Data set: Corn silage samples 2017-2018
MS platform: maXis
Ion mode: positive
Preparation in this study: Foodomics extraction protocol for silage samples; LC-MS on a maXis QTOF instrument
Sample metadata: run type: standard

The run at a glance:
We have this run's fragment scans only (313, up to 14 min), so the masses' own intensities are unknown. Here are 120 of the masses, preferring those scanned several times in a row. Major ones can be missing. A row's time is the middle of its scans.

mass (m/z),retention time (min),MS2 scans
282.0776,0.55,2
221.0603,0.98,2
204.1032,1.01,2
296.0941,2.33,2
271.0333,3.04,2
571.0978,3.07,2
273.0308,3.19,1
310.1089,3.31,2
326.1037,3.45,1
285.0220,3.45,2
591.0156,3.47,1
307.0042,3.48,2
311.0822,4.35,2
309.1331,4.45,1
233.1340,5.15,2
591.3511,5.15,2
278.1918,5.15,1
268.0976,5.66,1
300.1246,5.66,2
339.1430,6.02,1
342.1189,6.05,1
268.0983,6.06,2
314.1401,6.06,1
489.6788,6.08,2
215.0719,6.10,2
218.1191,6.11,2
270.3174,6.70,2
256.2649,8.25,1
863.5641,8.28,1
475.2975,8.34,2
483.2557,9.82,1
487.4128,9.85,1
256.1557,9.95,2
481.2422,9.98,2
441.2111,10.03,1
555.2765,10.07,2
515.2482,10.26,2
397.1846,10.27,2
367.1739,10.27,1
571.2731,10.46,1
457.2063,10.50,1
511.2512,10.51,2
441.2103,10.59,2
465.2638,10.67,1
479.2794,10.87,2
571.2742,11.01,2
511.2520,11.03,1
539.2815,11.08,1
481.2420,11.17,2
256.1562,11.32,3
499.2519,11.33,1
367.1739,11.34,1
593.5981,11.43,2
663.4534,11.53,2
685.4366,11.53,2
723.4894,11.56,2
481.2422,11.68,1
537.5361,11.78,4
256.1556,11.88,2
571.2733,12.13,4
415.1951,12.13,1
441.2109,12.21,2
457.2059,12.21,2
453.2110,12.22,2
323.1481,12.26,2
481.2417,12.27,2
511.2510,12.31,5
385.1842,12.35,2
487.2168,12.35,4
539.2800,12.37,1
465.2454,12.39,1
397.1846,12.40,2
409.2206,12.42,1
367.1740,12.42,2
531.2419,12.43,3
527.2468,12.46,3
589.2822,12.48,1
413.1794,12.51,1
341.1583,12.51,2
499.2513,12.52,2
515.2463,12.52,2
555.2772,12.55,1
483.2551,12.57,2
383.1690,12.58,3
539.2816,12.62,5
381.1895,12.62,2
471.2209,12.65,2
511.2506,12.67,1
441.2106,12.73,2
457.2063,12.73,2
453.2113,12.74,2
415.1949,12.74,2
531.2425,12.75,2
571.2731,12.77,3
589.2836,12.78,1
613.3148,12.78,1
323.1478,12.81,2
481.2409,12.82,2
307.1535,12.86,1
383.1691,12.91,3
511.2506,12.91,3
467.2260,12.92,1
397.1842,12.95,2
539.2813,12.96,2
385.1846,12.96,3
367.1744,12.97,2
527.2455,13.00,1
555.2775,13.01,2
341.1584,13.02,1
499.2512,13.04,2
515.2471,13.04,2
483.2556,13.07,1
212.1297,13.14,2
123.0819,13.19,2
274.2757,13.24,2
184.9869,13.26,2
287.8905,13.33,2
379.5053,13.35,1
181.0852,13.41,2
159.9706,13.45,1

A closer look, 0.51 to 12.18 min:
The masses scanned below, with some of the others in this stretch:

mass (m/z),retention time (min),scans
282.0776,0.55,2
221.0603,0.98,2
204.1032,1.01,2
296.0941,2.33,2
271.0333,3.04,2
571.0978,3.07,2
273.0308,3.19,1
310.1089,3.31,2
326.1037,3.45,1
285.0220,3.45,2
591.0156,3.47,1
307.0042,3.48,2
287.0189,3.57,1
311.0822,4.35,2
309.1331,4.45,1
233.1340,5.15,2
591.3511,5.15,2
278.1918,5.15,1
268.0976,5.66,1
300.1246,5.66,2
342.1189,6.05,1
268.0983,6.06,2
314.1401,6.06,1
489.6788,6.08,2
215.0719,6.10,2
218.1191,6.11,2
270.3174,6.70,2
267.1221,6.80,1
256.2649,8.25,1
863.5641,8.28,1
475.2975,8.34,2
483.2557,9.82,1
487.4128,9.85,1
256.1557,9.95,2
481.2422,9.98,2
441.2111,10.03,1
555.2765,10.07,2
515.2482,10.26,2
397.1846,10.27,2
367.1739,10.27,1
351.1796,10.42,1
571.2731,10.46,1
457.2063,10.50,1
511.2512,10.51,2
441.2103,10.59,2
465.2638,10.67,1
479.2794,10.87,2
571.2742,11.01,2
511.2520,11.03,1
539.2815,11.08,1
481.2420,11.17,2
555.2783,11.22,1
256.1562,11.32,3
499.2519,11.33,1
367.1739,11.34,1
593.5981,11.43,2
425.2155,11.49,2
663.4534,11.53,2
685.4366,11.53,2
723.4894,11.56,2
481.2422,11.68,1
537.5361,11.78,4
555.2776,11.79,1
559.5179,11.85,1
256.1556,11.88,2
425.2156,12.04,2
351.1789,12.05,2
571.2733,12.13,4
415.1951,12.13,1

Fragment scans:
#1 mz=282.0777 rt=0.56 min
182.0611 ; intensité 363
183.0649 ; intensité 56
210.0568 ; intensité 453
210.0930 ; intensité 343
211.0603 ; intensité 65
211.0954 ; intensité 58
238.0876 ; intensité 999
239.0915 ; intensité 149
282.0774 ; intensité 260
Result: Likely formula C16H11NO4 ([M+H]+, ion C16H12NO4+).
Fragment ions: m/z 182.0611 C12H8NO+; m/z 210.0568 C13H8NO2+; m/z 210.0930 C14H12NO+; m/z 238.0876 C15H12NO2+; m/z 282.0774 precursor

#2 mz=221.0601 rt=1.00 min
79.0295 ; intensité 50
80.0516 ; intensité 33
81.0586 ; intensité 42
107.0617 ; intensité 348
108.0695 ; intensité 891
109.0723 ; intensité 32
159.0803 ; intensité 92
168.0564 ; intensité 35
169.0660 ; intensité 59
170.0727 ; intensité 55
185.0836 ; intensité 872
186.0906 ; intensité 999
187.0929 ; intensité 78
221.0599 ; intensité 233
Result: Likely formula C10H9ClN4 ([M+H]+, ion C10H10ClN4+).
Structure candidates for C10H9ClN4 [M+H]+, most likely first: 4-N-(6-chloropyridazin-3-yl)benzene-1,4-diamine, Nc1ccc(Nc2ccc(Cl)nn2)cc1, p=29%; 4-N-(5-chloropyrimidin-2-yl)benzene-1,4-diamine, Nc1ccc(Nc2ncc(Cl)cn2)cc1, p=4%; Nc1ccc(Nc2nccc(Cl)n2)cc1 (in silico), p=3%; not listed, p=64%
Fragment ions: m/z 79.0295 C4H3N2+; m/z 107.0617 C6H7N2+; m/z 170.0727 C10H8N3+; m/z 185.0836 C10H9N4+; m/z 221.0599 precursor

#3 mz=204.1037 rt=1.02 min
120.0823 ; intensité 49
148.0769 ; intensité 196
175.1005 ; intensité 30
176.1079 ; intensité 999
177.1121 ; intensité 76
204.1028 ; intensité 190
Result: Best ion formula, uncertain: C12H14NO2+.
Structure candidates for C12H13NO2 [M+H]+, most likely first: 1-ethyl-5-hydroxy-2-methylindole-3-carbaldehyde, CCn1c(C)c(C=O)c2cc(O)ccc21, p=30%; not listed, p=70%
Fragment ions: m/z 120.0823 C8H10N+; m/z 148.0769 C9H10NO+; m/z 176.1079 C11H14NO+; m/z 204.1028 precursor

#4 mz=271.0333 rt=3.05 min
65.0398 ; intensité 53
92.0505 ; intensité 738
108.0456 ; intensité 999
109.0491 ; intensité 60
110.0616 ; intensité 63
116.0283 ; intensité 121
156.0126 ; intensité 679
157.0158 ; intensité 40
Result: Level 2: sulfamethizole | C9H10N4O2S2 | [M+H]+ | Cc1nnc(NS(=O)(=O)c2ccc(N)cc2)s1. Class: Benzenoids > Benzene and substituted derivatives.
Fragment ions: m/z 65.0398 C5H5+; m/z 92.0505 C6H6N+ (*c1ccc(N)cc1); m/z 108.0456 C6H6NO+; m/z 110.0616 C6H8NO+; m/z 116.0283 C3H6N3S+; m/z 156.0126 C6H6NO2S+ (*S(=O)(=O)c1ccc(N)cc1)

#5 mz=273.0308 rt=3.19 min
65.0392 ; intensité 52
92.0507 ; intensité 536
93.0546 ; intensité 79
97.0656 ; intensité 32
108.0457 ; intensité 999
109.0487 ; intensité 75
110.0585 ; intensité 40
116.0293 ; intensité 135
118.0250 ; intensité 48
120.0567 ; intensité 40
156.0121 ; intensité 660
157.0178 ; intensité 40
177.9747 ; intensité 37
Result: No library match. Tentative formulas, best first: C8H9N4O5S+ 0.53. If right, neutral C8H8N4O5S, [M+H]+. Under C8H9N4O5S+: assigned ions: 156.0121 C6H6NO2S+, 120.0567 C6H6N3+, 116.0293 C3H6N3S+, 108.0457 C6H6NO+, 92.0507 C6H6N+, 65.0392 C5H5+.

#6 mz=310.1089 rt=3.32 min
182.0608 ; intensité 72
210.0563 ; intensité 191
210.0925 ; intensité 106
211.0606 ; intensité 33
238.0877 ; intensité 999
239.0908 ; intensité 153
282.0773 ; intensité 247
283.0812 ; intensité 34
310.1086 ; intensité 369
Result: Best ion formula, uncertain: C18H16NO4+.
Fragment ions: m/z 182.0608 C12H8NO+; m/z 210.0563 C13H8NO2+; m/z 210.0925 C14H12NO+; m/z 238.0877 C15H12NO2+; m/z 282.0773 C16H12NO4+; m/z 310.1086 precursor

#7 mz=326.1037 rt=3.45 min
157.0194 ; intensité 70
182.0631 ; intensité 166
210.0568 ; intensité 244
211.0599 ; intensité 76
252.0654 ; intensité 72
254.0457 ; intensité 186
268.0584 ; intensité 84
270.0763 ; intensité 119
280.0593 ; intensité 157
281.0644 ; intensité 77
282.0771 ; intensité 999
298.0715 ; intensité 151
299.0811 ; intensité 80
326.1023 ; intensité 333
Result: Composition C18H16NO5+; not identified further.
Fragment ions: m/z 182.0631 C12H8NO+; m/z 210.0568 C13H8NO2+; m/z 254.0457 C14H8NO4+; m/z 270.0763 C15H12NO4+; m/z 282.0771 C16H12NO4+; m/z 298.0715 C16H12NO5+; m/z 326.1023 precursor

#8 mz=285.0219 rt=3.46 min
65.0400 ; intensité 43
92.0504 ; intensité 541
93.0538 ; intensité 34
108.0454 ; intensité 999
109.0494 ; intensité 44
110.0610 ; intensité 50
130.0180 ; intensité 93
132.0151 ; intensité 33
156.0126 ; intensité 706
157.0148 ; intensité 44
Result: [M+H]+ of Sulfachloropyridazine (C10H9ClN4O2S); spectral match. c1cc(N)ccc1S(=O)(=O)Nc1ccc(Cl)nn1. Class: Benzenoids / Benzene and substituted derivatives.
Fragment ions: m/z 65.0400 C5H5+; m/z 92.0504 C6H6N+ (*c1ccc(N)cc1); m/z 108.0454 C6H6NO+; m/z 110.0610 C6H8NO+; m/z 130.0180 C4H5ClN3+ (*Nc1ccc(Cl)nn1); m/z 156.0126 C6H6NO2S+ (*S(=O)(=O)c1ccc(N)cc1)

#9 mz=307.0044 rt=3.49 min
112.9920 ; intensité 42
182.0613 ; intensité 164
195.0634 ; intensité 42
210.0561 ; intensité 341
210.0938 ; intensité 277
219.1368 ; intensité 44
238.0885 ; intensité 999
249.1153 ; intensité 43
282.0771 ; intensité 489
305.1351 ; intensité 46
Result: Elutes with scan 8, and together they fit one molecule, C10H9ClN4O2S, as [M+H]+ there and [M+Na]+ here. The ion is then C10H9ClN4NaO2S+.

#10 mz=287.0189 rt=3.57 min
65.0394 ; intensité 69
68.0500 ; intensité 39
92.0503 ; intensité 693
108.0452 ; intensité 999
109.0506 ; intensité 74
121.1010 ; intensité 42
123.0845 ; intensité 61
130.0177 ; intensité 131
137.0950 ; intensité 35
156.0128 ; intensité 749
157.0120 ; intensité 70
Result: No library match. Tentative formulas, best first: C10H11N2O4S2+ 0.15. Fragments with one fitting formula: 65.0394 C5H5+.

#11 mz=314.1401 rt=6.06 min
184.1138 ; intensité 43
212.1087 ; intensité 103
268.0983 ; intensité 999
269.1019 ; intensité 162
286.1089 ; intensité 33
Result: Likely Coumarin 314, CCOC(=O)c1cc2cc3c4c(c2oc1=O)CCCN4CCC3 (C18H19NO4, [M+H]+). Likely class: Coumarins and derivatives.
Structure candidates for C18H19NO4 [M+H]+, most likely first: Coumarin 314, CCOC(=O)c1cc2cc3c4c(c2oc1=O)CCCN4CCC3, p=89%; not listed, p=11%
Fragment ions: m/z 184.1138 C13H14N+; m/z 212.1087 C14H14NO+; m/z 268.0983 C16H14NO3+

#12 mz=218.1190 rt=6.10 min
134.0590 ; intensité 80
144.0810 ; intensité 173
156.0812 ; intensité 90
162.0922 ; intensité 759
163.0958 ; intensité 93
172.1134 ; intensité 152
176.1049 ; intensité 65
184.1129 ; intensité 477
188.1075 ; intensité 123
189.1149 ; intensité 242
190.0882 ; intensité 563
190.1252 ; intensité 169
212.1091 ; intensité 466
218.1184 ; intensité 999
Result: Tentatively O=Cc1cc2c3c(c1O)CCCN3CCC2 (C13H15NO2, [M+H]+).
Structure candidates for C13H15NO2 [M+H]+, most likely first: O=Cc1cc2c3c(c1O)CCCN3CCC2, p=56%; O=CC1(O)CCN2CCCc3cccc1c32, p=5%; O=CC1CCN2CCCc3c(O)ccc1c32, p=4%; not listed, p=35%
Fragment ions: m/z 144.0810 C10H10N+; m/z 156.0812 C11H10N+; m/z 162.0922 C10H12NO+; m/z 172.1134 C12H14N+; m/z 188.1075 C12H14NO+; m/z 190.0882 C11H12NO2+; m/z 190.1252 C12H16NO+; m/z 218.1184 precursor

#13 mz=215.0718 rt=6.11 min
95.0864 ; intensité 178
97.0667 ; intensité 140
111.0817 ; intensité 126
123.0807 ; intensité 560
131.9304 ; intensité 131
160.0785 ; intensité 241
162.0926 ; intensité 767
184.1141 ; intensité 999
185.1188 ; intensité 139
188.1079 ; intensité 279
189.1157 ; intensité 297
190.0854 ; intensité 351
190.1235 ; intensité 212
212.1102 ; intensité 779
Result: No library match. No formula scored well.

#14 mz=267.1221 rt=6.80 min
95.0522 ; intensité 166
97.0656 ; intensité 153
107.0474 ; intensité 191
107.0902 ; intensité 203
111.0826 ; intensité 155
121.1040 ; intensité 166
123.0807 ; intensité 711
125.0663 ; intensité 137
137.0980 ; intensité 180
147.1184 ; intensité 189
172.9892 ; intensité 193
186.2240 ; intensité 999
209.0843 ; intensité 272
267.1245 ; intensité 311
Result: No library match. No formula scored well. Fragments with one fitting formula: 147.1184 C11H15+, 111.0826 C7H11O+.

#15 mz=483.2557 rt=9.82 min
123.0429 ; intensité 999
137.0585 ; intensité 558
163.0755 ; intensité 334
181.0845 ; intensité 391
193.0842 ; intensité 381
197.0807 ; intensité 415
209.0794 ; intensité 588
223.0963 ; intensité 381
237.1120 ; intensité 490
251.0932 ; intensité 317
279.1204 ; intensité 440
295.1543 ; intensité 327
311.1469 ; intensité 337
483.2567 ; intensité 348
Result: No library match. No formula scored well.

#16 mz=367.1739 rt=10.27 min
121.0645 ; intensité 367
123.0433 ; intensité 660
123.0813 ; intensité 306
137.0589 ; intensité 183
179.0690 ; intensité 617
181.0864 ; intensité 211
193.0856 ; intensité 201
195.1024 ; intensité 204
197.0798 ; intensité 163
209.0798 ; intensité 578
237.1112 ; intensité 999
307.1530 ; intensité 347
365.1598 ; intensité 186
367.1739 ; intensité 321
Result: Best ion formula, uncertain: C17H28NaO7+. This spectrum alone may not be enough to confirm it.
Fragment ions: m/z 193.0856 C9H14NaO3+; m/z 307.1530 C15H24NaO5+; m/z 367.1739 precursor

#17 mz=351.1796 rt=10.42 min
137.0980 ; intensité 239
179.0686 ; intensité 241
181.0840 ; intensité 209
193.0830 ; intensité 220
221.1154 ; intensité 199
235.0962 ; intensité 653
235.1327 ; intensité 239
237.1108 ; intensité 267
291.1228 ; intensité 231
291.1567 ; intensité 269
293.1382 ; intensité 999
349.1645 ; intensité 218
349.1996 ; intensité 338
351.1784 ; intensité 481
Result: Likely formula C17H28O6 ([M+Na]+, ion C17H28NaO6+).
Fragment ions: m/z 137.0980 C9H13O+; m/z 181.0840 C8H14NaO3+; m/z 221.1154 C11H18NaO3+; m/z 235.0962 C11H16NaO4+; m/z 291.1228 C14H20NaO5+; m/z 293.1382 C14H22NaO5+; m/z 351.1784 precursor

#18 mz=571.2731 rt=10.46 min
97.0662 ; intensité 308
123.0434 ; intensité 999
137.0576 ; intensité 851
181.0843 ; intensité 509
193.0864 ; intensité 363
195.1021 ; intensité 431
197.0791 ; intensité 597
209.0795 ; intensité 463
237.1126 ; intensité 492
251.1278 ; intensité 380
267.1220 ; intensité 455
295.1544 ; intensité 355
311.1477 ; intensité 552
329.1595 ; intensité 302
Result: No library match. Tentative formulas, best first: C26H44NaO12+ 0.09.

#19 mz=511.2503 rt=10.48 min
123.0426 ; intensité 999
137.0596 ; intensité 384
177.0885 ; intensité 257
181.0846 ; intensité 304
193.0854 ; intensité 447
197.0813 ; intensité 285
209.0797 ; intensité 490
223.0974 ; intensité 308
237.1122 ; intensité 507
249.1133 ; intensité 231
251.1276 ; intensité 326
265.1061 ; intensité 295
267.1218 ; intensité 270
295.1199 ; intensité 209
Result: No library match. No formula scored well.

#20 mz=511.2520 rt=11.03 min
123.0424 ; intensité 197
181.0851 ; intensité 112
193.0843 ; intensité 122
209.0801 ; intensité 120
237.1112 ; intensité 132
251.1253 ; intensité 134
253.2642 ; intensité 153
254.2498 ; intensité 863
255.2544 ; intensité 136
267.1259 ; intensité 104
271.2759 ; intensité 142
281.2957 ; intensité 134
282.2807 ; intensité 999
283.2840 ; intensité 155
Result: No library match. Tentative formulas, best first: C21H39N2O12+ 0.17.

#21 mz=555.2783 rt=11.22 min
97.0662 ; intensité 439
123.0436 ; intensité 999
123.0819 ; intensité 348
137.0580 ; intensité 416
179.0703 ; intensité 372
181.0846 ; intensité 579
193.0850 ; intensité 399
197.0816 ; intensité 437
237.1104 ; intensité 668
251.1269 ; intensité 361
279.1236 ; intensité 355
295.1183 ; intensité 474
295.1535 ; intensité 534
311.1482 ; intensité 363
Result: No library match. Tentative formulas, best first: C26H44NaO11+ 0.10.

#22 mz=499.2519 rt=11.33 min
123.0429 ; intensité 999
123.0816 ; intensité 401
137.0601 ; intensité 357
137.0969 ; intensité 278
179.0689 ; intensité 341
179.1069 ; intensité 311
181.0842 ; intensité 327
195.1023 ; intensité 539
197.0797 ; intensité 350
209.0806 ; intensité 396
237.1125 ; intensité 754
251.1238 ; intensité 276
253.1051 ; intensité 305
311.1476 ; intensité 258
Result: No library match. Tentative formulas, best first: C23H40NaO10+ 0.10.

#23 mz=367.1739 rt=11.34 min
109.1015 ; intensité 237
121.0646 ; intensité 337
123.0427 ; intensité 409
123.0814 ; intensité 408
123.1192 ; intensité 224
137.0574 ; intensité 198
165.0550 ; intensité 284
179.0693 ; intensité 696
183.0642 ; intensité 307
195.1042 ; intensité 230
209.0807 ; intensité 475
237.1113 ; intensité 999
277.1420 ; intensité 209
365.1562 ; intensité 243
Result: Best ion formula, uncertain: C17H28NaO7+. This spectrum alone may not be enough to confirm it.
Fragment ions: m/z 109.1015 C8H13+; m/z 123.1192 C9H15+; m/z 183.0642 C7H12NaO4+; m/z 277.1420 C14H22NaO4+

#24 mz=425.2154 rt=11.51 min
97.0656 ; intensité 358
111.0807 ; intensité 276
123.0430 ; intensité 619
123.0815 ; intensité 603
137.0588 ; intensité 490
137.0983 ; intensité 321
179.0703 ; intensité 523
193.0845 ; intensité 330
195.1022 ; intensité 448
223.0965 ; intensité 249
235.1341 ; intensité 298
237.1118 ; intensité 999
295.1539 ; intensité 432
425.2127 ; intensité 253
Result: Likely formula C20H34O8 ([M+Na]+, ion C20H34NaO8+).
Fragment ions: m/z 97.0656 C6H9O+; m/z 111.0807 C7H11O+; m/z 137.0983 C9H13O+; m/z 193.0845 C9H14NaO3+

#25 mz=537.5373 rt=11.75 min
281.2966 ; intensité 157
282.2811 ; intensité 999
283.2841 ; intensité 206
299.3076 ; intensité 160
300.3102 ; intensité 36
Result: Tentatively N-[2-(hexadecanoylamino)ethyl]hexadecanamide, CCCCCCCCCCCCCCCC(=O)NCCNC(=O)CCCCCCCCCCCCCCC or a related isomer (C34H68N2O2, [M+H]+). Likely class: Fatty Acyls.
Fragment ions: m/z 281.2966 C18H37N2+; m/z 282.2811 C18H36NO+; m/z 299.3076 C18H39N2O+

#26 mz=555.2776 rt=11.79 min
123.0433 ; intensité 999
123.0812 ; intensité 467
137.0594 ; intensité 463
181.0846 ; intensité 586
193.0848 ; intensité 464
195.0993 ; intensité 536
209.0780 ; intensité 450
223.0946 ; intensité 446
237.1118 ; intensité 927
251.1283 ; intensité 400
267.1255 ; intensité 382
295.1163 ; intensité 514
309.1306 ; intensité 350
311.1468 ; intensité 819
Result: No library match. No formula scored well.

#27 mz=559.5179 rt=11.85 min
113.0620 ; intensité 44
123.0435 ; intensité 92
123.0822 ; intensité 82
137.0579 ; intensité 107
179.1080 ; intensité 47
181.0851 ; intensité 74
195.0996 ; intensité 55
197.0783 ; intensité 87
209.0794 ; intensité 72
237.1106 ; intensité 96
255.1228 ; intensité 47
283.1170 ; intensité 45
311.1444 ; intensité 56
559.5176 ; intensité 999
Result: Elutes with scan 25, and the two masses fit one molecule, C34H68N2O2, as [M+H]+ there and [M+Na]+ here. So this ion is probably C34H68N2NaO2+.

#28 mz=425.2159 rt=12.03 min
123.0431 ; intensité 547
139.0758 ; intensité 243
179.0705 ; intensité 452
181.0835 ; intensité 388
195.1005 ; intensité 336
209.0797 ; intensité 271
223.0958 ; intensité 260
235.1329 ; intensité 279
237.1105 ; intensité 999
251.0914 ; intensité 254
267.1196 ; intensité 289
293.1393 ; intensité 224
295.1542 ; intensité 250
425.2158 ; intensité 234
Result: Likely formula C20H34O8 ([M+Na]+, ion C20H34NaO8+). A better scan would help confirm this.
Fragment ions: m/z 139.0758 C8H11O2+; m/z 223.0958 C10H16NaO4+; m/z 251.0914 C11H16NaO5+; m/z 293.1393 C14H22NaO5+; m/z 425.2158 precursor

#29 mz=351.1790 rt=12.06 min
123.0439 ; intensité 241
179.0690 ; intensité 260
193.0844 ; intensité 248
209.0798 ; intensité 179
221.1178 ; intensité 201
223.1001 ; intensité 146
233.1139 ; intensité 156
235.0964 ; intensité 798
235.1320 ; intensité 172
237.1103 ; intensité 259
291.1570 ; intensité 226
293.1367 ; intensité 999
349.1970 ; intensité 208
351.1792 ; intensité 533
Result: Likely formula C17H28O6 ([M+Na]+, ion C17H28NaO6+).
Fragment ions: m/z 193.0844 C9H14NaO3+; m/z 223.1001 C12H15O4+; m/z 235.0964 C11H16NaO4+; m/z 291.1570 C15H24NaO4+; m/z 293.1367 C14H22NaO5+; m/z 351.1792 precursor

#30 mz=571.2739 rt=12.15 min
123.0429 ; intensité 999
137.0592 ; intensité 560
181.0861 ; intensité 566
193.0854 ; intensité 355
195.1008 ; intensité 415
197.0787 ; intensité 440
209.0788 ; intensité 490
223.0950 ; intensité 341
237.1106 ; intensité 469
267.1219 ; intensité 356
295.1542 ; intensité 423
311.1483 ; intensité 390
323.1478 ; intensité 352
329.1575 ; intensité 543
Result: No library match. Tentative formulas, best first: C26H44NaO12+ 0.10.

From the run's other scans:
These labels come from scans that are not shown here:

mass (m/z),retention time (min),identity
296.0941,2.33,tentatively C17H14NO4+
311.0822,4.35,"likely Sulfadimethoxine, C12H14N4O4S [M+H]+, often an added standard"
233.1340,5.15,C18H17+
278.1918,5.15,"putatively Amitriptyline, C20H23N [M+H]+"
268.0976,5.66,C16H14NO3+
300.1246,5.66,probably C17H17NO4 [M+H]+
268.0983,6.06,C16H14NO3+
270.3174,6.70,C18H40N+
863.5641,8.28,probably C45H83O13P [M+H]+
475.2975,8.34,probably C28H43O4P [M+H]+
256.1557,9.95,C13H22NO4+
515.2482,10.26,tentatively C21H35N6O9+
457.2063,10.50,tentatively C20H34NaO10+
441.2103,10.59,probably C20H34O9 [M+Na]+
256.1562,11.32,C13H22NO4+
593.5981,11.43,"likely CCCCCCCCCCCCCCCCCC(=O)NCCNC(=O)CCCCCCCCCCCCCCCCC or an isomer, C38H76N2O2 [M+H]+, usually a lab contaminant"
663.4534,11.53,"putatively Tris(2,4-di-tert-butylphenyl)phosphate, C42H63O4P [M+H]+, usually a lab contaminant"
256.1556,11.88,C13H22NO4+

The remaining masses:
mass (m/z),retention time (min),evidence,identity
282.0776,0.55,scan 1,probably C16H11NO4 [M+H]+
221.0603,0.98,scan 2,probably C10H9ClN4 [M+H]+
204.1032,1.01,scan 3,tentatively C12H14NO2+
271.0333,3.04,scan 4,"putatively sulfamethizole, C9H10N4O2S2 [M+H]+, often an added standard"
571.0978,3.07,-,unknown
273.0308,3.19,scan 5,unknown
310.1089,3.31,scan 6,tentatively C18H16NO4+
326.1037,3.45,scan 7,C18H16NO5+
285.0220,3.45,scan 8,"putatively Sulfachloropyridazine, C10H9ClN4O2S [M+H]+, often an added standard"
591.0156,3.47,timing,"probably [2M+Na]+ of the molecule that gives 285.0220 (putatively Sulfachloropyridazine), often an added standard"
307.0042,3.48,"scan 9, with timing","probably [M+Na]+ of the molecule that gives 285.0220 (putatively Sulfachloropyridazine), often an added standard"
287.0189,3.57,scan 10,unknown
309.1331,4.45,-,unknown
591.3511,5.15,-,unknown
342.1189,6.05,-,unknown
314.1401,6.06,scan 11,"likely Coumarin 314, C18H19NO4 [M+H]+, usually a lab contaminant"
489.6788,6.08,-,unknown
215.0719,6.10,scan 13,unknown
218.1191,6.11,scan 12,"tentatively O=Cc1cc2c3c(c1O)CCCN3CCC2, C13H15NO2 [M+H]+"
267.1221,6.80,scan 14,unknown
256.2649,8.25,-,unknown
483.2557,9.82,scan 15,unknown
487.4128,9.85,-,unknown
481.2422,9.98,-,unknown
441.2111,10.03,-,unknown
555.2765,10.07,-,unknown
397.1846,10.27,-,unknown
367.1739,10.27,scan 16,tentatively C17H28NaO7+
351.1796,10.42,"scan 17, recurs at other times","probably C17H28O6 [M+Na]+ (perhaps background, or a peak's tail)"
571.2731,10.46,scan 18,unknown
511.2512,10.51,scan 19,unknown
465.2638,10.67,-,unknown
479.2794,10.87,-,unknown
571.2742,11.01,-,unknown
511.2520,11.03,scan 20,unknown
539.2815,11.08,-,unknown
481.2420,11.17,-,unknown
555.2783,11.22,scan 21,unknown
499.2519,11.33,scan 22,unknown
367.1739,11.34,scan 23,tentatively C17H28NaO7+
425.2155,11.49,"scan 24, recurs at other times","probably C20H34O8 [M+Na]+ (perhaps background, or a peak's tail)"
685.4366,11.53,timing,"probably [M+Na]+ of the molecule that gives 663.4534 (putatively Tris(2,4-di-tert-butylphenyl)phosphate), usually a lab contaminant"
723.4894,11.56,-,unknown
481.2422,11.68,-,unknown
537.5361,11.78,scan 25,"tentatively N-[2-(hexadecanoylamino)ethyl]hexadecanamide or an isomer, C34H68N2O2 [M+H]+, usually a lab contaminant"
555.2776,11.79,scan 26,unknown
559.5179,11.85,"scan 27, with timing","probably [M+Na]+ of the molecule that gives 537.5361 (tentatively N-[2-(hexadecanoylamino)ethyl]hexadecanamide or an isomer), usually a lab contaminant"
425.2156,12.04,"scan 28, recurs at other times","probably C20H34O8 [M+Na]+ (perhaps background, or a peak's tail)"
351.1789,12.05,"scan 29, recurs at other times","probably C17H28O6 [M+Na]+ (perhaps background, or a peak's tail)"
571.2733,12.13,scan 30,unknown
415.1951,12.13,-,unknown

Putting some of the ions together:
- At 3.45 min, 3 masses probably come from one molecule, putatively Sulfachloropyridazine (C10H9ClN4O2S), often an added standard: 285.0220 [M+H]+, 307.0042 [M+Na]+ and 591.0156 [2M+Na]+.
- At 11.53 min, 2 masses probably come from one molecule, putatively Tris(2,4-di-tert-butylphenyl)phosphate (C42H63O4P), usually a lab contaminant: 663.4534 [M+H]+ and 685.4366 [M+Na]+.
- At 11.78 min, 2 masses probably come from one molecule, tentatively N-[2-(hexadecanoylamino)ethyl]hexadecanamide or an isomer (C34H68N2O2), usually a lab contaminant: 537.5361 [M+H]+ and 559.5179 [M+Na]+.